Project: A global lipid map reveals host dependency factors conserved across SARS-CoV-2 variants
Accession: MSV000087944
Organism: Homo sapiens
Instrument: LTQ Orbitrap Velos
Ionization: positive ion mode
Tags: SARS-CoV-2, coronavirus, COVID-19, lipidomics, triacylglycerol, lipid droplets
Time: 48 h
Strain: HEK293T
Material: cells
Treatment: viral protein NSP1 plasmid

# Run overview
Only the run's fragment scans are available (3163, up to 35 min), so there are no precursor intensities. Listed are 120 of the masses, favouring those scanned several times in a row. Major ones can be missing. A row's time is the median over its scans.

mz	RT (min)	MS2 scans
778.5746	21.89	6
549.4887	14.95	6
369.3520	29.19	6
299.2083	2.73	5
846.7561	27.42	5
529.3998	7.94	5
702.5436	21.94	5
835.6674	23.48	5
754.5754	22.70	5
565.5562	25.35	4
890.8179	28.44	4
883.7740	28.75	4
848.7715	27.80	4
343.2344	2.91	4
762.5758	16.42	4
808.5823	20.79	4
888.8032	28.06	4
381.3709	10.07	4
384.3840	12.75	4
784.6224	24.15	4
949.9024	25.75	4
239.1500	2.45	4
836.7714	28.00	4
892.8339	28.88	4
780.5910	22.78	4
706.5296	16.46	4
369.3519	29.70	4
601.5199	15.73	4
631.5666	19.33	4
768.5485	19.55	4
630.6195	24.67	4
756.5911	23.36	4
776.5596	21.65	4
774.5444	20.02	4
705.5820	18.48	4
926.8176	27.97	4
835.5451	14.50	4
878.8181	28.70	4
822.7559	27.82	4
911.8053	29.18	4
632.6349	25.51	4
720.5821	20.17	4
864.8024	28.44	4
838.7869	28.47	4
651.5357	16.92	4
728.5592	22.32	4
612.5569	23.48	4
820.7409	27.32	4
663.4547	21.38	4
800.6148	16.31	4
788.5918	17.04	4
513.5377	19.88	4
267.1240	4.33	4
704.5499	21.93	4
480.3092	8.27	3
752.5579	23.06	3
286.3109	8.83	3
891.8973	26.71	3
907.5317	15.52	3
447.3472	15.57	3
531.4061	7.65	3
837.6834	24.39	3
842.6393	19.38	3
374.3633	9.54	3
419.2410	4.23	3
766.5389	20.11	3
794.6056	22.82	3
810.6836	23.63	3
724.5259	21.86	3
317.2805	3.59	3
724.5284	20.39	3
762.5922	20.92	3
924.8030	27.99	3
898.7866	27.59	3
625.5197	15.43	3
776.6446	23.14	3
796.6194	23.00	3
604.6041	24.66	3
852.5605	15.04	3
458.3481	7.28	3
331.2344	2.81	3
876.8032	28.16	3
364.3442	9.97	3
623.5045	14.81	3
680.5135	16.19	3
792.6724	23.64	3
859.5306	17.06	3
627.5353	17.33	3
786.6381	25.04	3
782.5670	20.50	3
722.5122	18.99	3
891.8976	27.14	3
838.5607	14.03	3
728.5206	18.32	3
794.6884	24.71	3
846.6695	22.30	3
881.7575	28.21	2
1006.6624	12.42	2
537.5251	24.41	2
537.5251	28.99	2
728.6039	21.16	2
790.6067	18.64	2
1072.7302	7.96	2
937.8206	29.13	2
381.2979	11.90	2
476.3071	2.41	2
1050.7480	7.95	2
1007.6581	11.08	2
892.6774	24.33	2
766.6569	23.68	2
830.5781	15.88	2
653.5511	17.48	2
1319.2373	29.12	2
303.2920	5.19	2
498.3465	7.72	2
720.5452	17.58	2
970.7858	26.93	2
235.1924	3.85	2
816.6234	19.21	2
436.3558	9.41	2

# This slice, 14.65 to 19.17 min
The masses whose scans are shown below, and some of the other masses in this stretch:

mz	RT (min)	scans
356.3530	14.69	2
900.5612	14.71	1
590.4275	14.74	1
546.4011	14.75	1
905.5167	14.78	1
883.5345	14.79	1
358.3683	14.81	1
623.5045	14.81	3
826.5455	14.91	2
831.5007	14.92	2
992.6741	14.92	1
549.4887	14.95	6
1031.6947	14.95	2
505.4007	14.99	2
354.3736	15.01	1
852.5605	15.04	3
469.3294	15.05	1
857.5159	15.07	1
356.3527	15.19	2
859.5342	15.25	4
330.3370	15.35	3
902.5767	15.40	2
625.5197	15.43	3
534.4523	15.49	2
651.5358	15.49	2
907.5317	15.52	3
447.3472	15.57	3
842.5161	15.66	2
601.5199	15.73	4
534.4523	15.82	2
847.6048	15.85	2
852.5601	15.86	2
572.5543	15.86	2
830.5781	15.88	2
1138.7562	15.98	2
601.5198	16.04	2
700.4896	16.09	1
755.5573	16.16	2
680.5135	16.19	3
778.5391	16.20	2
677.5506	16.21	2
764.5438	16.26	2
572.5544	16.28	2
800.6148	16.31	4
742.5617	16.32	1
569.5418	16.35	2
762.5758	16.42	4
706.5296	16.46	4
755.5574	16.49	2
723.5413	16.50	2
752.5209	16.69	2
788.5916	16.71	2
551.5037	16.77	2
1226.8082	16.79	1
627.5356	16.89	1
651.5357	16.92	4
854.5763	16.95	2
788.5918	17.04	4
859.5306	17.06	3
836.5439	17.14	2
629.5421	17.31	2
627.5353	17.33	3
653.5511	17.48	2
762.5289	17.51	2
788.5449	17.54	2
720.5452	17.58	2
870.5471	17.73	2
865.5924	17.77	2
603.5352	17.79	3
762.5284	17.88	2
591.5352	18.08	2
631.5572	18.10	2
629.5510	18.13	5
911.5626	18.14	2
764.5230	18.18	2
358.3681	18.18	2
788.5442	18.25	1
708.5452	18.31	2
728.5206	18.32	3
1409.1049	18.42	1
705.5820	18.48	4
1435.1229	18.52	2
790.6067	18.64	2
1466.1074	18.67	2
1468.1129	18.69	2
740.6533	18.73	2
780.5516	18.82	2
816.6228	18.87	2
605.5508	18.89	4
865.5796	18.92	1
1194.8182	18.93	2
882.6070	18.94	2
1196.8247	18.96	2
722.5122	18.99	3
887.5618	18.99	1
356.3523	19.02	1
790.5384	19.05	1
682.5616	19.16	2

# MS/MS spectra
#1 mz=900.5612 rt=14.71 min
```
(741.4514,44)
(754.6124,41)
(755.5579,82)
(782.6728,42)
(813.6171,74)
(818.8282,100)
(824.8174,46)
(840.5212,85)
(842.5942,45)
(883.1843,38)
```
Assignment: Tentative composition C47H83NO13P+. This scan alone may not settle the call. Much of the strong signal is not assigned to this ion.

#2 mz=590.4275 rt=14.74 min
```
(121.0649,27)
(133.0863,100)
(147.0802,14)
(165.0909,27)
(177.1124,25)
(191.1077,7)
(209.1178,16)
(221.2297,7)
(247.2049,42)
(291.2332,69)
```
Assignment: [M+NH4]+ of C31H56O9; a weak lead is CCCCCCCCCc1ccc(OCCOCCOCCOCCOCCOCCOCCOCCO)cc1 or something close to it.
Fragment ions: 121.0649 = C8H9O+; 147.0802 = C10H11O+; 165.0909 = C10H13O2+; 191.1077 = C12H15O2+; 209.1178 = C12H17O3+; 291.2332 = C19H31O2+
Candidates for C31H56O9 [M+NH4]+, with the chance of each: CCCCCCCCCc1ccc(OCCOCCOCCOCCOCCOCCOCCOCCO)cc1 33%; CCC(C)CCC(CC)c1ccc(OCCOCCOCCOCCOCCOCCOCCOCCO)cc1 4%; CCCCCCC(C)(C)c1ccc(OCCOCCOCCOCCOCCOCCOCCOCCO)cc1 4%; CCCCC(CCCC)c1ccc(OCCOCCOCCOCCOCCOCCOCCOCCO)cc1 3%; not listed 56%

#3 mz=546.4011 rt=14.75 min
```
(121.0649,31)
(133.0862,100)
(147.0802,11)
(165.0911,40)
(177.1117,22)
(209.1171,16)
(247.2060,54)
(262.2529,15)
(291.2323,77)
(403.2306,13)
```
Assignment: [M+NH4]+ of C29H52O8; a weak lead is CCCCCCCCCc1ccc(OCCOCCOCCOCCOCCOCCOCCO)cc1 or something close to it.
Fragment ions: 121.0649 = C8H9O+; 147.0802 = C10H11O+; 165.0911 = C10H13O2+; 209.1171 = C12H17O3+; 247.2060 = C17H27O+; 262.2529 = C18H32N+; 291.2323 = C19H31O2+
Candidates for C29H52O8 [M+NH4]+, with the chance of each: CCCCCCCCCc1ccc(OCCOCCOCCOCCOCCOCCOCCO)cc1 21%; CCCCCCC(C)(C)c1ccc(OCCOCCOCCOCCOCCOCCOCCO)cc1 17%; not listed 62%

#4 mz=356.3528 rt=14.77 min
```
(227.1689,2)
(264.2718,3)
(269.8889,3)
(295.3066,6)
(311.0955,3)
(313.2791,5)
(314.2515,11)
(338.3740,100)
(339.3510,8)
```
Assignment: Tentative composition C22H46NO2+. Much of the strong signal is not assigned to this ion.

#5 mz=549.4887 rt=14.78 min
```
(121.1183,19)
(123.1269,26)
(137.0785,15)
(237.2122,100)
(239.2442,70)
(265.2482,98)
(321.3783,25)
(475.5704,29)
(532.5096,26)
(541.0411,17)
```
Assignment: Ion formula C35H65O4+; adduct and structure open. This scan alone may not settle the call. Much of the strong signal is not assigned to this ion.

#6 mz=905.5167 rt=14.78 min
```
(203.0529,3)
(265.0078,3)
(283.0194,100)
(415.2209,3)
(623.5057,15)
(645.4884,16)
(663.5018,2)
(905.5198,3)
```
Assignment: Lipid PI 38:6 (C47H79O13P, [M+Na]+); chains and positions are not fixed.
Fragment ions: 283.0194 = C6H13NaO9P+; 623.5057 = C41H67O4+; 905.5198 = C47H79NaO13P+ (precursor)

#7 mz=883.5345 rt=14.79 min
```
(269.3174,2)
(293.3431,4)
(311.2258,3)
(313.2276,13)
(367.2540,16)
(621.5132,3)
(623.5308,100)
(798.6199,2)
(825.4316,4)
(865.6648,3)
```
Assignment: Appears at about the same time as scan 6, and the two masses fit one molecule, C47H79O13P, as [M+Na]+ there and [M+H]+ here. A weak lead: PI 38:6, C47H79O13P, [M+H]+. This scan alone may not settle the call.

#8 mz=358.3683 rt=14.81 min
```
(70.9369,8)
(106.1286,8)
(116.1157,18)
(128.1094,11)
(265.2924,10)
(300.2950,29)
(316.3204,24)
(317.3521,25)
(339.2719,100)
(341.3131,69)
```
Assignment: Ion formula C22H48NO2+; adduct and structure open. Much of the strong signal is not assigned to this ion.

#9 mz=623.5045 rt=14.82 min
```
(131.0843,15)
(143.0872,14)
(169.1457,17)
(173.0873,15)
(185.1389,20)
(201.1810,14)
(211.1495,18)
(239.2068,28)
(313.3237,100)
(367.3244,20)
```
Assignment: Ion formula C41H67O4+; adduct and structure open. This scan alone may not settle the call. Much of the strong signal is not assigned to this ion.

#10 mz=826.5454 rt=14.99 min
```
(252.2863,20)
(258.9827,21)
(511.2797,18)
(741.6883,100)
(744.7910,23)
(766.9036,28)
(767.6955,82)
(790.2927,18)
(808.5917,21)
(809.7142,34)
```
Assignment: Tentative composition C41H81NO13P+. This ion alone may not settle the call. Much of the strong signal is not assigned to this ion.

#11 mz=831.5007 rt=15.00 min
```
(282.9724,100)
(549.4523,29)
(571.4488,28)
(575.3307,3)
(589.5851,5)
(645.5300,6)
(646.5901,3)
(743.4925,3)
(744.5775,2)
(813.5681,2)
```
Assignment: Tentative composition C41H77NaO13P+. This scan alone may not settle the call.

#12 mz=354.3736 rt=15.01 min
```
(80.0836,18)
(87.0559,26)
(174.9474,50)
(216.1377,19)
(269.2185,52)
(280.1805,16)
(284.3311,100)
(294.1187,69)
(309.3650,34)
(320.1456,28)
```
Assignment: Tentative composition C23H48NO+. Much of the strong signal is not assigned to this ion.

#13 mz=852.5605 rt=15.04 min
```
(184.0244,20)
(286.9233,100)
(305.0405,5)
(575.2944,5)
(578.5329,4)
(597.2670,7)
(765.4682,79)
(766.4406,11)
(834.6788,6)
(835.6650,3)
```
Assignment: Ion formula C43H83NO13P+; adduct and structure open. This ion alone may not settle the call. Much of the strong signal is not assigned to this ion.

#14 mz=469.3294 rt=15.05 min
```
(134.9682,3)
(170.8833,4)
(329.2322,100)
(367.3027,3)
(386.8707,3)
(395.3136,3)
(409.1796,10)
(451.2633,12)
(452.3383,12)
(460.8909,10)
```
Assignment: Tentative composition C28H46NaO4+. This scan alone may not settle the call. Much of the strong signal is not assigned to this ion.

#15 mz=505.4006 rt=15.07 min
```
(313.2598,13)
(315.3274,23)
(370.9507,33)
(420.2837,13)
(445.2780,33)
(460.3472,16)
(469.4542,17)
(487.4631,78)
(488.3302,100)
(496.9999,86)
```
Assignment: Tentative composition C30H53N2O4+. This scan alone may not settle the call. Much of the strong signal is not assigned to this ion.

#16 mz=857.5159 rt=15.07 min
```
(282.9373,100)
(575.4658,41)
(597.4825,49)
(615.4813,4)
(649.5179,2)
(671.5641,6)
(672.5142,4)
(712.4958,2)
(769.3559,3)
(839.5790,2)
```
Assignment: Tentative composition C43H79NaO13P+. This scan alone may not settle the call. Much of the strong signal is not assigned to this ion.

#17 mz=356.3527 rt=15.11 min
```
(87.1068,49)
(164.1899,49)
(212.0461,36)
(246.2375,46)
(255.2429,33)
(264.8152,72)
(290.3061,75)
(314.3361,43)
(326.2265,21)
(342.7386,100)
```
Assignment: Tentative composition C22H46NO2+. Much of the strong signal is not assigned to this ion.

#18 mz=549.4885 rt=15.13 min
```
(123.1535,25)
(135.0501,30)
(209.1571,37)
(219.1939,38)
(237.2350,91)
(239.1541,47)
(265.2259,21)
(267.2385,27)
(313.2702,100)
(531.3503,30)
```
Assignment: Tentative composition C35H65O4+. This scan alone may not settle the call. Much of the strong signal is not assigned to this ion.

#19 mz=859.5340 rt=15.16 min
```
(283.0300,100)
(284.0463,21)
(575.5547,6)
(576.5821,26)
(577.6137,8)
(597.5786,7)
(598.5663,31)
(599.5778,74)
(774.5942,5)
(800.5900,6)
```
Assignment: Tentative composition C45H80O13P+. This scan alone may not settle the call.

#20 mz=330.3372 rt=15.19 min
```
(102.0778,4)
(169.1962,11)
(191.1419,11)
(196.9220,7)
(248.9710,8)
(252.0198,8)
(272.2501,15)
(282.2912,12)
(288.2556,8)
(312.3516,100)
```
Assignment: Tentative composition C20H44NO2+. Much of the strong signal is not assigned to this ion.

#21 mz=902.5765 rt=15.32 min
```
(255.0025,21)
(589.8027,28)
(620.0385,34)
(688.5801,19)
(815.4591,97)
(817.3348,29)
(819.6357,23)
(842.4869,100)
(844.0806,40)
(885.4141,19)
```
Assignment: Tentative composition C47H85NO13P+. This scan alone may not settle the call.

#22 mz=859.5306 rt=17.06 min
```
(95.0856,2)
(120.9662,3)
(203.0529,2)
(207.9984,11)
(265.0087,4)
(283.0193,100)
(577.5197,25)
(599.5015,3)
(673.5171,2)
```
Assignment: Lipid PI 34:1 (C43H81O13P, [M+Na]+); chains and positions are not fixed.
Fragment ions: 283.0193 = C6H13NaO9P+; 577.5197 = C37H69O4+

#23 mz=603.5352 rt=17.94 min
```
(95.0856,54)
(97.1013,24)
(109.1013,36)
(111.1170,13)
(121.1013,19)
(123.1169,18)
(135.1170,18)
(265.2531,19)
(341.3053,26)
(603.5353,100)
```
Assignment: Ion C39H71O4+, likely [M+H-H2O]+ of C39H72O5; structure open. Likely class: Glycerolipids.
Fragment ions: 95.0856 = C7H11+; 97.1013 = C7H13+; 109.1013 = C8H13+; 111.1170 = C8H15+; 121.1013 = C9H13+; 123.1169 = C9H15+; 135.1170 = C10H15+; 265.2531 = C18H33O+; 341.3053 = C21H41O3+; 603.5353 = C39H71O4+ (precursor)

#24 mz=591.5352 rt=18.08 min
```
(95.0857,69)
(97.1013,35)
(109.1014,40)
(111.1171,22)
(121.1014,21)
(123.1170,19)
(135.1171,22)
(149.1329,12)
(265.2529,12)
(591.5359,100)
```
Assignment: Ion formula C38H71O4+; adduct and structure open. Likely class: Glycerolipids.
Fragment ions: 95.0857 = C7H11+; 97.1013 = C7H13+; 109.1014 = C8H13+; 111.1171 = C8H15+; 121.1014 = C9H13+; 123.1170 = C9H15+; 135.1171 = C10H15+; 149.1329 = C11H17+; 265.2529 = C18H33O+; 591.5359 = C38H71O4+ (precursor)

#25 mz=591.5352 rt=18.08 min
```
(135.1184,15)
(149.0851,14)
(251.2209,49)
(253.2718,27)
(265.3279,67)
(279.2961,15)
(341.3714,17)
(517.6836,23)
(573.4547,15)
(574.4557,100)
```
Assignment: Tentative composition C38H71O4+. Much of the strong signal is not assigned to this ion.

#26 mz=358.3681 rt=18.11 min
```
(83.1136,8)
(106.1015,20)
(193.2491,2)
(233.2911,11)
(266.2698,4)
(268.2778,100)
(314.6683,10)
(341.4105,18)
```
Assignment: Ion formula C22H48NO2+; adduct and structure open.

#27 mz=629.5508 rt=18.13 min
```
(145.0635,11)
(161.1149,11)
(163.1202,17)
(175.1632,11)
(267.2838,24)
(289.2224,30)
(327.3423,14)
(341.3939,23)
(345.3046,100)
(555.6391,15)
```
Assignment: Tentative composition C41H73O4+. This scan alone may not settle the call. Much of the strong signal is not assigned to this ion.

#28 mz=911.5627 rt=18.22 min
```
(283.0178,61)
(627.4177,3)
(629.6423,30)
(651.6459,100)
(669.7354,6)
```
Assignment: Ion C47H85NaO13P+, likely [M+Na]+ of C47H85O13P; structure open. Likely class: Glycerophospholipids.

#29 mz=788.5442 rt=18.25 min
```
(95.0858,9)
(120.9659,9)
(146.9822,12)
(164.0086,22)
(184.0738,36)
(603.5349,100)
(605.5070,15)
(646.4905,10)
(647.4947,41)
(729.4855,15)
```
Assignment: Ion C42H79NO10P+, likely [M+H]+ of C42H78NO10P; structure open. Likely class: Glycerophospholipids.
Fragment ions: 95.0858 = C7H11+; 184.0738 = C5H15NO4P+; 603.5349 = C39H71O4+; 605.5070 = C38H70O3P+

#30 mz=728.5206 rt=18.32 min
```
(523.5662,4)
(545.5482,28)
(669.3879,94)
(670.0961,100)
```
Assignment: Ion formula C38H76NNaO8P+; adduct and structure open. This scan alone may not settle the call. Much of the strong signal is not assigned to this ion.

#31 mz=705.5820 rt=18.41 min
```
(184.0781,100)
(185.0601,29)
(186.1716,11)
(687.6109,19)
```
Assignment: Tentative composition C47H77O4+. This scan alone may not settle the call. Much of the strong signal is not assigned to this ion.

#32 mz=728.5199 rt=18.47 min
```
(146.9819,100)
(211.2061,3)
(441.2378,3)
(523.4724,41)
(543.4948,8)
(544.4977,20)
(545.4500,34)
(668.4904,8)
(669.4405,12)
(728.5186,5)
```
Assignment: Ion C38H76NNaO8P+, likely [M+Na]+ of C38H76NO8P; structure open. Likely class: Glycerophospholipids.
Fragment ions: 146.9819 = C2H5NaO4P+; 523.4724 = C33H63O4+; 728.5186 = C38H76NNaO8P+ (precursor)

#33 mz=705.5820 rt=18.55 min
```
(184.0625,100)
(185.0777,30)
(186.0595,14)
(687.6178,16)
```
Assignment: Tentative composition C47H77O4+. This scan alone may not settle the call. Much of the strong signal is not assigned to this ion.

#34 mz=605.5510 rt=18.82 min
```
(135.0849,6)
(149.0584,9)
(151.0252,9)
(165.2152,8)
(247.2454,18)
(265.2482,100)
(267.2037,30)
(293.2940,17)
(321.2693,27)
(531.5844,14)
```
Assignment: Tentative composition C39H73O4+. Much of the strong signal is not assigned to this ion.

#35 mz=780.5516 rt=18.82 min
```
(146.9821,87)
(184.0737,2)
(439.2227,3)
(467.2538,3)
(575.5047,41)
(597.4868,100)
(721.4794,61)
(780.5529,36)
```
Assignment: Ion C42H80NNaO8P+, likely [M+Na]+ of C42H80NO8P; structure open. Likely class: Glycerophospholipids.
Fragment ions: 146.9821 = C2H5NaO4P+; 575.5047 = C37H67O4+; 721.4794 = C39H71NaO8P+; 780.5529 = C42H80NNaO8P+ (precursor)

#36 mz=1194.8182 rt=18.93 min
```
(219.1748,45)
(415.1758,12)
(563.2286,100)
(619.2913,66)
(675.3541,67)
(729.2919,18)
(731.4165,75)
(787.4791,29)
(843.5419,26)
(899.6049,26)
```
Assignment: Tentative composition C73H112NO12+.
Fragment ions: 219.1748 = C15H23O+; 415.1758 = C23H27O7+; 675.3541 = C40H51O9+; 729.2919 = C41H45O12+; 731.4165 = C44H59O9+; 787.4791 = C48H67O9+; 843.5419 = C52H75O9+; 899.6049 = C56H83O9+

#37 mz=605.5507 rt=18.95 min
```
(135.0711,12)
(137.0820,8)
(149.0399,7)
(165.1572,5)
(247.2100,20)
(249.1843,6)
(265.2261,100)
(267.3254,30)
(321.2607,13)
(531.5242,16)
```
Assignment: Tentative composition C39H73O4+. This scan alone may not settle the call. Much of the strong signal is not assigned to this ion.

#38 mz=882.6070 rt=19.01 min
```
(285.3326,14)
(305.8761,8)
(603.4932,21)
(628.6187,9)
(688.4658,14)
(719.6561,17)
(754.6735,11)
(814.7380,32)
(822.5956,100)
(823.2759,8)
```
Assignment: Tentative composition C45H89NO13P+. This ion alone may not settle the call.

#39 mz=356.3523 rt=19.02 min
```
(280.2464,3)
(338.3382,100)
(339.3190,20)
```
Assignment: Ion formula C22H46NO2+; adduct and structure open.

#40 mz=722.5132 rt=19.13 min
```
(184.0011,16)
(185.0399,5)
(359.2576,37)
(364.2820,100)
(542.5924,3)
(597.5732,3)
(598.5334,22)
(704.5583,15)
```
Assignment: Tentative composition C41H73NO7P+.

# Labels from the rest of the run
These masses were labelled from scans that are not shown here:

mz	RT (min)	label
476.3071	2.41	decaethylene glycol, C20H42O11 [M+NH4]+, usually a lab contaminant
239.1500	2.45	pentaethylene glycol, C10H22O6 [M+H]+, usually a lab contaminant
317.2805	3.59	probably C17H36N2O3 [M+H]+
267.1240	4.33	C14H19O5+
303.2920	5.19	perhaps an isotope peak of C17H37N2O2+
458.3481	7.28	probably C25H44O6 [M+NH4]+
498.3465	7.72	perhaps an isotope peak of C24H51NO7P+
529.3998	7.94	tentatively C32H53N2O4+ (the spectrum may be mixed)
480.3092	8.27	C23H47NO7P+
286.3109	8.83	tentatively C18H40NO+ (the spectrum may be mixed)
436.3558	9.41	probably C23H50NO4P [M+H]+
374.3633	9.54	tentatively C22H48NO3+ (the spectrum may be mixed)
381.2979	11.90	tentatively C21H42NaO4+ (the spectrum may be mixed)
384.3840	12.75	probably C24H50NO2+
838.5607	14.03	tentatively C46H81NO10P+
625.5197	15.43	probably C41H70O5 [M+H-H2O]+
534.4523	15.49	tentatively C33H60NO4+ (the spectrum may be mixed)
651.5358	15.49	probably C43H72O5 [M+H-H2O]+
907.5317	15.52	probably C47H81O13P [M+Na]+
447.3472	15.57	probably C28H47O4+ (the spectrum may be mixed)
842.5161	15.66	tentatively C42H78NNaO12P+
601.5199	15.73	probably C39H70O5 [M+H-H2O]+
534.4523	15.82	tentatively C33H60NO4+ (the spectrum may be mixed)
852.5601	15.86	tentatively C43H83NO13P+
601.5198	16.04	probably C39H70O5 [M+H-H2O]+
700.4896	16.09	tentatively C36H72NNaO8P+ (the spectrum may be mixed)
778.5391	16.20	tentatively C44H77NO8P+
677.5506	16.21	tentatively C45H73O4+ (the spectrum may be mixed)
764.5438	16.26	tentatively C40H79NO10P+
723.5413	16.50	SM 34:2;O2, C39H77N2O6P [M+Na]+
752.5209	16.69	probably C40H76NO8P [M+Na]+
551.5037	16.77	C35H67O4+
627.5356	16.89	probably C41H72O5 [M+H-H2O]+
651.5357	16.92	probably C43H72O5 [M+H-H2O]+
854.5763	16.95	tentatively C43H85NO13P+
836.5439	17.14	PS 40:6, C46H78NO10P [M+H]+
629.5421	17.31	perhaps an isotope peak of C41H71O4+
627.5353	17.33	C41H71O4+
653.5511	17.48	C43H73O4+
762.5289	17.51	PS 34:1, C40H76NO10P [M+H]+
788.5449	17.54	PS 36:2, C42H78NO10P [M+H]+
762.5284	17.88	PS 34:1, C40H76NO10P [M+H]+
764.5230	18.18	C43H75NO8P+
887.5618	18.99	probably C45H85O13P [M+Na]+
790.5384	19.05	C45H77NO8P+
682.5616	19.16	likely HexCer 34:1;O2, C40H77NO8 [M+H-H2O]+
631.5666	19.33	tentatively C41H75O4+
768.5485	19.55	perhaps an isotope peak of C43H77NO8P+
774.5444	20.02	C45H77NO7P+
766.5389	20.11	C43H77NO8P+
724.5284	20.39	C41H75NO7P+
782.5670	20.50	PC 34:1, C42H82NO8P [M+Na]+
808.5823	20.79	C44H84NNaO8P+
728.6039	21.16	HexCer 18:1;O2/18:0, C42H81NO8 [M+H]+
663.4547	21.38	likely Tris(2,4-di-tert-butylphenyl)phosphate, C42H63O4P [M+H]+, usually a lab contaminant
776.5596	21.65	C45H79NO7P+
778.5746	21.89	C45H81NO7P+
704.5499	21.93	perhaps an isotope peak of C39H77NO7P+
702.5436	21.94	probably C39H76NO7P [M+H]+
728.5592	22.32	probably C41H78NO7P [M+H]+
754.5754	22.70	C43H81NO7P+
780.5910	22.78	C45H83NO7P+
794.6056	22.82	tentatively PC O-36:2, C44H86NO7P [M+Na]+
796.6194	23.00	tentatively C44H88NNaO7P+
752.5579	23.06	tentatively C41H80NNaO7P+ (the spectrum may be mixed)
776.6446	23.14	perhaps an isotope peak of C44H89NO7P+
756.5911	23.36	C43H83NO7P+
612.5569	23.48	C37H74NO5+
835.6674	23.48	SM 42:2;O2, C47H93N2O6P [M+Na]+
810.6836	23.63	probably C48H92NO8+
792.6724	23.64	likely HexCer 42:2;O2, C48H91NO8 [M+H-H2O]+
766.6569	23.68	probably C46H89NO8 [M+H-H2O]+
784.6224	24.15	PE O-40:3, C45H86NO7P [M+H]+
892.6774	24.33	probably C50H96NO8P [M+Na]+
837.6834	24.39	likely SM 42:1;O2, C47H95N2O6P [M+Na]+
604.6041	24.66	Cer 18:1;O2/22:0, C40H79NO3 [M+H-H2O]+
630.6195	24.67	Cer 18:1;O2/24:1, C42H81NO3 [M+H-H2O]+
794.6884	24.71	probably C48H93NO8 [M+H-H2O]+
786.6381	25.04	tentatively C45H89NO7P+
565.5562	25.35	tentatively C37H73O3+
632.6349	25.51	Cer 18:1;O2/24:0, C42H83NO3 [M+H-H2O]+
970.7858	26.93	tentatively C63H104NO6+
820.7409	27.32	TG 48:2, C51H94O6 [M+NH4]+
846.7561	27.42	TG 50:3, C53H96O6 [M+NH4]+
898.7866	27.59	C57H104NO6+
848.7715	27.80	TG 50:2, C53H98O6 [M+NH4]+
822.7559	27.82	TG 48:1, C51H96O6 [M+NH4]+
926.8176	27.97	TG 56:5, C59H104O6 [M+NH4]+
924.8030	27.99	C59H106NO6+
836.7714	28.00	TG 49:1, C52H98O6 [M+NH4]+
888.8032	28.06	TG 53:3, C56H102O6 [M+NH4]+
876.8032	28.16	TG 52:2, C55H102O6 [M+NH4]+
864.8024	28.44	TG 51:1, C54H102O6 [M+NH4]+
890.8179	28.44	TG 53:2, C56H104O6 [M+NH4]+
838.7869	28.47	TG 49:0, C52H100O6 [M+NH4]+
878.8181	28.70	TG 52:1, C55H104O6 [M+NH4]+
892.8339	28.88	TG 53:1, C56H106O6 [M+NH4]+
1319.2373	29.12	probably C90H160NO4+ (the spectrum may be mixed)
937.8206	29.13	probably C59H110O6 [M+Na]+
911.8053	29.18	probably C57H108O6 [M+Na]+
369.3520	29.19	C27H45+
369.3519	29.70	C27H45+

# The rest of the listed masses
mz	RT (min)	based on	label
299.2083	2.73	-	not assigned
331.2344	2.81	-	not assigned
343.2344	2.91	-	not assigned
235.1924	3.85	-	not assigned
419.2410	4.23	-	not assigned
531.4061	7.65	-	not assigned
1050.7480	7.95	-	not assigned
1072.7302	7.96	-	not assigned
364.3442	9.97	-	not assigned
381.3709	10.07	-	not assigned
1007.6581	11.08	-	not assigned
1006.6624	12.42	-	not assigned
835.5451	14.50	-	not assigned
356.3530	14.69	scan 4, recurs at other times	tentatively C22H46NO2+ (the spectrum may be mixed) (perhaps background, or a peak's tail)
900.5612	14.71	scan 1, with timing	probably [M+NH4]+ of the molecule that gives 905.5167 (PI 38:6)
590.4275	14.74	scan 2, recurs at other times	tentatively CCCCCCCCCc1ccc(OCCOCCOCCOCCOCCOCCOCCOCCO)cc1 or an isomer, C31H56O9 [M+NH4]+, usually a lab contaminant (perhaps background, or a peak's tail)
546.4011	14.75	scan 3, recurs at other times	tentatively CCCCCCCCCc1ccc(OCCOCCOCCOCCOCCOCCOCCO)cc1 or an isomer, C29H52O8 [M+NH4]+, usually a lab contaminant (perhaps background, or a peak's tail)
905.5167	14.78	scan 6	PI 38:6, C47H79O13P [M+Na]+
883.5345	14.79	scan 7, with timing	probably [M+H]+ of the molecule that gives 905.5167 (PI 38:6)
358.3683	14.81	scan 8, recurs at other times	probably C22H48NO2+ (the spectrum may be mixed) (perhaps background, or a peak's tail)
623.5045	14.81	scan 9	probably C41H67O4+ (the spectrum may be mixed)
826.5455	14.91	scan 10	tentatively C41H81NO13P+ (the spectrum may be mixed)
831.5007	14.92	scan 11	tentatively C41H77NaO13P+
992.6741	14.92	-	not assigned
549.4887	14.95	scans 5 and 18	probably C35H65O4+ (the spectrum may be mixed)
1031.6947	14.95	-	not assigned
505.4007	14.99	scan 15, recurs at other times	tentatively C30H53N2O4+ (the spectrum may be mixed) (perhaps background, or a peak's tail)
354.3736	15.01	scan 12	tentatively C23H48NO+ (the spectrum may be mixed)
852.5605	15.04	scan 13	probably C43H83NO13P+ (the spectrum may be mixed)
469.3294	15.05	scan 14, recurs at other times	tentatively C28H46NaO4+ (the spectrum may be mixed) (perhaps background, or a peak's tail)
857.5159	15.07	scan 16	tentatively C43H79NaO13P+ (the spectrum may be mixed)
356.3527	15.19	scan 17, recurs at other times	tentatively C22H46NO2+ (the spectrum may be mixed) (perhaps background, or a peak's tail)
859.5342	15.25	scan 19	tentatively C45H80O13P+
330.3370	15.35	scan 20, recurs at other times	tentatively C20H44NO2+ (the spectrum may be mixed) (perhaps background, or a peak's tail)
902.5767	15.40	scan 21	tentatively C47H85NO13P+
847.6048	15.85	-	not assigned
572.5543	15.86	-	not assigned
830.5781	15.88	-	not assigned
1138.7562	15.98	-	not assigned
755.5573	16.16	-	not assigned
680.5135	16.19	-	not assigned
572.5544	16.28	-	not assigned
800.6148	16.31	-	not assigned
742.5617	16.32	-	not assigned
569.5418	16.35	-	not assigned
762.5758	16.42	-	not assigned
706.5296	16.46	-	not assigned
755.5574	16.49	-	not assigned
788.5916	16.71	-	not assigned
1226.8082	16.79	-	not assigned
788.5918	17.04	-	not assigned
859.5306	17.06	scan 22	PI 34:1, C43H81O13P [M+Na]+
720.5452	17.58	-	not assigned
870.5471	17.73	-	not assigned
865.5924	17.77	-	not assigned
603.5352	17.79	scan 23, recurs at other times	probably C39H72O5 [M+H-H2O]+ (perhaps background, or a peak's tail)
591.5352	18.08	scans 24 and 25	C38H71O4+
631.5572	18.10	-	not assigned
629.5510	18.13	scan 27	tentatively C41H73O4+ (the spectrum may be mixed)
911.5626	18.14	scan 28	probably C47H85O13P [M+Na]+
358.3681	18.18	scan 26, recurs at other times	probably C22H48NO2+ (perhaps background, or a peak's tail)
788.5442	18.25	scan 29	probably C42H78NO10P [M+H]+
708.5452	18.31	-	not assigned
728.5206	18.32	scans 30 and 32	probably C38H76NO8P [M+Na]+
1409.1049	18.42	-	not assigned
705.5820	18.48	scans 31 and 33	tentatively C47H77O4+ (the spectrum may be mixed)
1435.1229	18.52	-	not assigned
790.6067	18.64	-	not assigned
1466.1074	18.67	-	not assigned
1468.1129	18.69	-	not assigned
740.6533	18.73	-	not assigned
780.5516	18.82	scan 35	probably C42H80NO8P [M+Na]+
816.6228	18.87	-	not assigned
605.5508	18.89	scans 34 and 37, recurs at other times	tentatively C39H73O4+ (the spectrum may be mixed) (perhaps background, or a peak's tail)
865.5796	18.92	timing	probably [M+H]+ of the molecule that gives 887.5618 (C45H85O13P)
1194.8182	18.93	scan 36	tentatively C73H112NO12+
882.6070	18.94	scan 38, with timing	probably [M+NH4]+ of the molecule that gives 887.5618 (C45H85O13P)
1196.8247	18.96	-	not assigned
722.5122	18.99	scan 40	tentatively C41H73NO7P+
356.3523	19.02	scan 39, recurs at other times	probably C22H46NO2+ (perhaps background, or a peak's tail)
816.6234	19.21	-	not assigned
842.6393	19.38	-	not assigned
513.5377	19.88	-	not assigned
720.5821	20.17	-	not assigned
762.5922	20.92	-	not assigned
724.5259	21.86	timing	probably [M+Na]+ of the molecule that gives 702.5436 (C39H76NO7P)
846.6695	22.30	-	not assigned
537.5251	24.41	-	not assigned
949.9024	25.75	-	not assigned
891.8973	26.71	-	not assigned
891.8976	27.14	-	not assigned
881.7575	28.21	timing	probably [M+Na]+ of the molecule that gives 876.8032 (TG 52:2)
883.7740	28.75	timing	probably [M+Na]+ of the molecule that gives 878.8181 (TG 52:1)
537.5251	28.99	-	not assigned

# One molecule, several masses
- At 14.78 min, 3 masses probably come from one molecule, PI 38:6 (C47H79O13P): 905.5167 [M+Na]+, 883.5345 [M+H]+ and 900.5612 [M+NH4]+.
- At 18.99 min, 3 masses probably come from one molecule, C45H85O13P: 887.5618 [M+Na]+, 865.5796 [M+H]+ and 882.6070 [M+NH4]+.
- At 21.94 min, 2 masses probably come from one molecule, C39H76NO7P: 702.5436 [M+H]+ and 724.5259 [M+Na]+.
- At 28.16 min, 2 masses probably come from one molecule, TG 52:2 (C55H102O6): 876.8032 [M+NH4]+ and 881.7575 [M+Na]+.
- At 28.70 min, 2 masses probably come from one molecule, TG 52:1 (C55H104O6): 878.8181 [M+NH4]+ and 883.7740 [M+Na]+.